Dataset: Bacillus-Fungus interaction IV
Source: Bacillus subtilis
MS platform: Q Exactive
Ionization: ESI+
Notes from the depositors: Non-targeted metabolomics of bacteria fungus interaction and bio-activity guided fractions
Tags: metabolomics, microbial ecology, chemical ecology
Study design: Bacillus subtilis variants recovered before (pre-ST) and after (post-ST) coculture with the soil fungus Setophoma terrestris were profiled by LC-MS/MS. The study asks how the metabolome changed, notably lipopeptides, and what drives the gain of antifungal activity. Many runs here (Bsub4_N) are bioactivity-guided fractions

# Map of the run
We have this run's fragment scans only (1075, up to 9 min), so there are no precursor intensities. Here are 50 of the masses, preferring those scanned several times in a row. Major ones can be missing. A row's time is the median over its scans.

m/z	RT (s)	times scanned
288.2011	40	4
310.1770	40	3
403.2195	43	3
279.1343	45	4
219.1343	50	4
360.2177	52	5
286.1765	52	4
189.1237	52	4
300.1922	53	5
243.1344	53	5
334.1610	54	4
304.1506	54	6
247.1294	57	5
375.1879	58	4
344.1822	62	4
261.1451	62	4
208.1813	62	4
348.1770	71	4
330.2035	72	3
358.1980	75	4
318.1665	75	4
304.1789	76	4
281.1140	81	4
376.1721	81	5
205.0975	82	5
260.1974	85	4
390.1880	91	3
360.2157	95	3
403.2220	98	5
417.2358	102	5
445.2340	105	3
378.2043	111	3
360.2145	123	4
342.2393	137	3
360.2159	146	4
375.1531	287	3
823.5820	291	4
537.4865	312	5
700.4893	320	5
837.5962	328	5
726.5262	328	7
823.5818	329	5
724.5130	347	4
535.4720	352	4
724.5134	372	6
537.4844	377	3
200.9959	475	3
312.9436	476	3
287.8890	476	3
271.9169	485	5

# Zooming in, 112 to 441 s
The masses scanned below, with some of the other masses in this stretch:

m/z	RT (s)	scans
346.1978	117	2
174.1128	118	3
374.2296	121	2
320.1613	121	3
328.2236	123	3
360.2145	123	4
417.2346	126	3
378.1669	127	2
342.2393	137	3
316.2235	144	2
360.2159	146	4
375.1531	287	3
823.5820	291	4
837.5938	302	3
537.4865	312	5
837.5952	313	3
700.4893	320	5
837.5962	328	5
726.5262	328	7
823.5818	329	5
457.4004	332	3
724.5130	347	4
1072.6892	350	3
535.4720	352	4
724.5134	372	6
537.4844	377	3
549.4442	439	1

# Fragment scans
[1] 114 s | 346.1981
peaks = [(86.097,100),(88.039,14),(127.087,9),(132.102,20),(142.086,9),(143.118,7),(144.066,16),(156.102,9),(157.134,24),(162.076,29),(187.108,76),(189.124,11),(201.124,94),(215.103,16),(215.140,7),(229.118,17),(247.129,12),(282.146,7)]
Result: Ion C15H28N3O6+, likely [M+H]+ of C15H27N3O6; structure open.
Ranked candidates for C15H27N3O6 [M+H]+: Val-Asp-Ile, CCC(C)C(NC(=O)C(CC(=O)O)NC(=O)C(N)C(C)C)C(=O)O: 6%; Asp-Val-Ile, CCC(C)C(NC(=O)C(NC(=O)C(N)CC(=O)O)C(C)C)C(=O)O: 4%; Leu-Asp-Val, CC(C)CC(N)C(=O)NC(CC(=O)O)C(=O)NC(C(=O)O)C(C)C: 4%; Val-Asp-Leu, CC(C)CC(NC(=O)C(CC(=O)O)NC(=O)C(N)C(C)C)C(=O)O: 3%; Asp-Val-Leu, CC(C)CC(NC(=O)C(NC(=O)C(N)CC(=O)O)C(C)C)C(=O)O: 3%; something else: 80%
Peak formulas, by exact mass: 86.097: C5H12N+; 88.039: C3H6NO2+; 127.087: C6H11N2O+; 132.102: C6H14NO2+; 142.086: C7H12NO2+; 143.118: C7H15N2O+; 144.066: C6H10NO3+; 156.102: C8H14NO2+; 157.134: C8H17N2O+; 162.076: C6H12NO4+; 187.108: C8H15N2O3+; 189.124: C8H17N2O3+; 201.124: C9H17N2O3+; 215.103: C9H15N2O4+; 215.140: C10H19N2O3+; 229.118: C10H17N2O4+; 247.129: C10H19N2O5+ (loss of C5H9NO); 282.146: C13H20N3O4+

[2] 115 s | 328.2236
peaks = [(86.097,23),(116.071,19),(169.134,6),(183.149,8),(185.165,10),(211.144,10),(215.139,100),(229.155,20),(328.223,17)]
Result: Ion C16H30N3O4+, likely [M+H]+ of C16H29N3O4; structure open.
Peak formulas, by exact mass: 86.097: C5H12N+; 116.071: C5H10NO2+; 169.134: C9H17N2O+; 183.149: C10H19N2O+; 185.165: C10H21N2O+; 211.144: C11H19N2O2+; 215.139: C10H19N2O3+; 229.155: C11H21N2O3+ (loss of C5H9NO); 328.223: precursor

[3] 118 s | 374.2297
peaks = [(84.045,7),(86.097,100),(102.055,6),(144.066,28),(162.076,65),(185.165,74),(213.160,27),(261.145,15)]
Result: Ion C17H32N3O6+, likely [M+H]+ of C17H31N3O6; structure open.
Peak formulas, by exact mass: 84.045: C4H6NO+; 86.097: C5H12N+; 102.055: C4H8NO2+; 144.066: C6H10NO3+; 162.076: C6H12NO4+; 185.165: C10H21N2O+; 213.160: C11H21N2O2+; 261.145: C11H21N2O5+

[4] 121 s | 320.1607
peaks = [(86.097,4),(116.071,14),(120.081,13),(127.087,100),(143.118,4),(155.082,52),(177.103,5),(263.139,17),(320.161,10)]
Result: Ion formula C16H22N3O4+; adduct and structure open.
Peak formulas, by exact mass: 86.097: C5H12N+; 116.071: C5H10NO2+; 120.081: C8H10N+; 127.087: C6H11N2O+; 143.118: C7H15N2O+; 155.082: C7H11N2O2+; 177.103: C10H13N2O+; 263.139: C14H19N2O3+ (loss of C2H3NO); 320.161: precursor

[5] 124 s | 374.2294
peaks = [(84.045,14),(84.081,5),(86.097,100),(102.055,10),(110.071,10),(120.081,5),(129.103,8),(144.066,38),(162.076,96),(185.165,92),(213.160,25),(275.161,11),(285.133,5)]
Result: Ion C17H32N3O6+, likely [M+H]+ of C17H31N3O6; structure open.
Peak formulas, by exact mass: 84.045: C4H6NO+; 84.081: C5H10N+; 86.097: C5H12N+; 102.055: C4H8NO2+; 110.071: C5H8N3+; 120.081: C8H10N+; 129.103: C6H13N2O+; 144.066: C6H10NO3+; 162.076: C6H12NO4+; 185.165: C10H21N2O+; 213.160: C11H21N2O2+; 275.161: C12H23N2O5+ (loss of C5H9NO)

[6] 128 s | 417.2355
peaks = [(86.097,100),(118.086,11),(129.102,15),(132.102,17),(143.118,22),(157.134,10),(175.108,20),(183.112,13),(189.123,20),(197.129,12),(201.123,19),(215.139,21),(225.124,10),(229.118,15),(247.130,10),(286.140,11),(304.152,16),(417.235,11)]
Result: Ion C18H33N4O7+, likely [M+H]+ of C18H32N4O7; structure open.
Peak formulas, by exact mass: 86.097: C5H12N+; 118.086: C5H12NO2+; 129.102: C6H13N2O+; 132.102: C6H14NO2+; 143.118: C7H15N2O+; 157.134: C8H17N2O+; 175.108: C7H15N2O3+; 183.112: C9H15N2O2+; 189.123: C8H17N2O3+; 197.129: C10H17N2O2+; 201.123: C9H17N2O3+; 215.139: C10H19N2O3+; 225.124: C11H17N2O3+; 229.118: C10H17N2O4+; 247.130: C10H19N2O5+; 286.140: C12H20N3O5+; 417.235: precursor

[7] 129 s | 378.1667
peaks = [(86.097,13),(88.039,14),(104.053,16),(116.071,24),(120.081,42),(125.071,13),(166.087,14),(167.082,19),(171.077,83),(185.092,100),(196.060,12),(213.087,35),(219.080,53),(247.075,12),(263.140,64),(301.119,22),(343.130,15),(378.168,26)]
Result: Ion C18H24N3O6+, likely [M+H]+ of C18H23N3O6; structure open.
Peak formulas, by exact mass: 86.097: C5H12N+; 88.039: C3H6NO2+; 116.071: C5H10NO2+; 120.081: C8H10N+; 125.071: C6H9N2O+; 166.087: C9H12NO2+; 167.082: C8H11N2O2+; 171.077: C7H11N2O3+; 185.092: C8H13N2O3+; 196.060: C9H10NO4+; 213.087: C9H13N2O4+; 219.080: C16H11O+; 247.075: C17H11O2+; 263.140: C14H19N2O3+; 301.119: C16H17N2O4+ (loss of C2H7NO2); 343.130: C18H19N2O5+ (loss of H2O + NH3); 378.168: precursor

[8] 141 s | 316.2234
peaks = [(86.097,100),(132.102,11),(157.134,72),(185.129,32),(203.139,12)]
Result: Ion C15H30N3O4+, likely [M+H]+ of C15H29N3O4; structure open.
Ranked candidates for C15H29N3O4 [M+H]+: Ala-Ile-Ile, CCC(C)C(NC(=O)C(NC(=O)C(C)N)C(C)CC)C(=O)O: 8%; Ala-Ile-Leu, CCC(C)C(NC(=O)C(C)N)C(=O)NC(CC(C)C)C(=O)O: 6%; Ala-Leu-Ile, CCC(C)C(NC(=O)C(CC(C)C)NC(=O)C(C)N)C(=O)O: 5%; Ala-Leu-Leu, CC(C)CC(NC(=O)C(CC(C)C)NC(=O)C(C)N)C(=O)O: 3%; something else: 78%
Peak formulas, by exact mass: 86.097: C5H12N+; 132.102: C6H14NO2+; 157.134: C8H17N2O+; 185.129: C9H17N2O2+; 203.139: C9H19N2O3+

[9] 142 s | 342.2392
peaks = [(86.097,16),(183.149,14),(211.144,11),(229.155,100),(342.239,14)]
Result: [M+H]+ of diprotin A (C17H31N3O4); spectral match. CCC(C)C(N)C(=O)N1CCCC1C(=O)NC(C(=O)O)C(C)CC No standard was run, so an isomer is possible.
Peak formulas, by exact mass: 86.097: C5H12N+; 183.149: C10H19N2O+; 211.144: C11H19N2O2+; 229.155: C11H21N2O3+; 342.239: precursor

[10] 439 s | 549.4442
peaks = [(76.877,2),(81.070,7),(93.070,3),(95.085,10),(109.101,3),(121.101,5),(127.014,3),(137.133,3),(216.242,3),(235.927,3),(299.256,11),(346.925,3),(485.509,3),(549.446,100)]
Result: Fragments with one fitting formula: 137.133 C10H17+, 121.101 C9H13+, 109.101 C8H13+, 95.085 C7H11+, 93.070 C7H9+, 81.070 C6H9+. Formula: undetermined. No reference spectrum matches.

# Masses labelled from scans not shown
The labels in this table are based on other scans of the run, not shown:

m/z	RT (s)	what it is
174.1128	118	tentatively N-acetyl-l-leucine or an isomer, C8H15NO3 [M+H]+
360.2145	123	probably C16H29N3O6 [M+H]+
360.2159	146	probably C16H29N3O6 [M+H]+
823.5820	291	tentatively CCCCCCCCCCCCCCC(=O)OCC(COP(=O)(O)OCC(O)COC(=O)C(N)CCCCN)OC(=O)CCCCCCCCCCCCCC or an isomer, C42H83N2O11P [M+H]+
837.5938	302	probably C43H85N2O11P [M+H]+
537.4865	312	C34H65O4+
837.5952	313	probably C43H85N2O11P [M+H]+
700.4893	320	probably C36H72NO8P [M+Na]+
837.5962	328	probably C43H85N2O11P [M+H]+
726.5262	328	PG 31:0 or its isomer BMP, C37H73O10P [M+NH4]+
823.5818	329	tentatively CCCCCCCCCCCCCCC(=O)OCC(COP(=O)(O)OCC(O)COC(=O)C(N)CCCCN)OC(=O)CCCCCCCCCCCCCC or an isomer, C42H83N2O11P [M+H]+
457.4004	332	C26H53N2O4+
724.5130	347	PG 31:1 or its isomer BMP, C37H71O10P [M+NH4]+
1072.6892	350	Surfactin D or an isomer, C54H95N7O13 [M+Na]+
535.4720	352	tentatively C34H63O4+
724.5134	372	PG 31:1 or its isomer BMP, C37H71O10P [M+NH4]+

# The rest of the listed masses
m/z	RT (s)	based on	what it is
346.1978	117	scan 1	probably C15H27N3O6 [M+H]+
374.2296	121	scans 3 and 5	probably C17H31N3O6 [M+H]+
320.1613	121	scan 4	C16H22N3O4+
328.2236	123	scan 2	probably C16H29N3O4 [M+H]+
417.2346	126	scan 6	probably C18H32N4O7 [M+H]+
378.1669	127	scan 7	probably C18H23N3O6 [M+H]+
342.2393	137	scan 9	putatively diprotin A or an isomer, C17H31N3O4 [M+H]+
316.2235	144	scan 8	probably C15H29N3O4 [M+H]+
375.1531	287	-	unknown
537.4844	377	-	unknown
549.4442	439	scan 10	unknown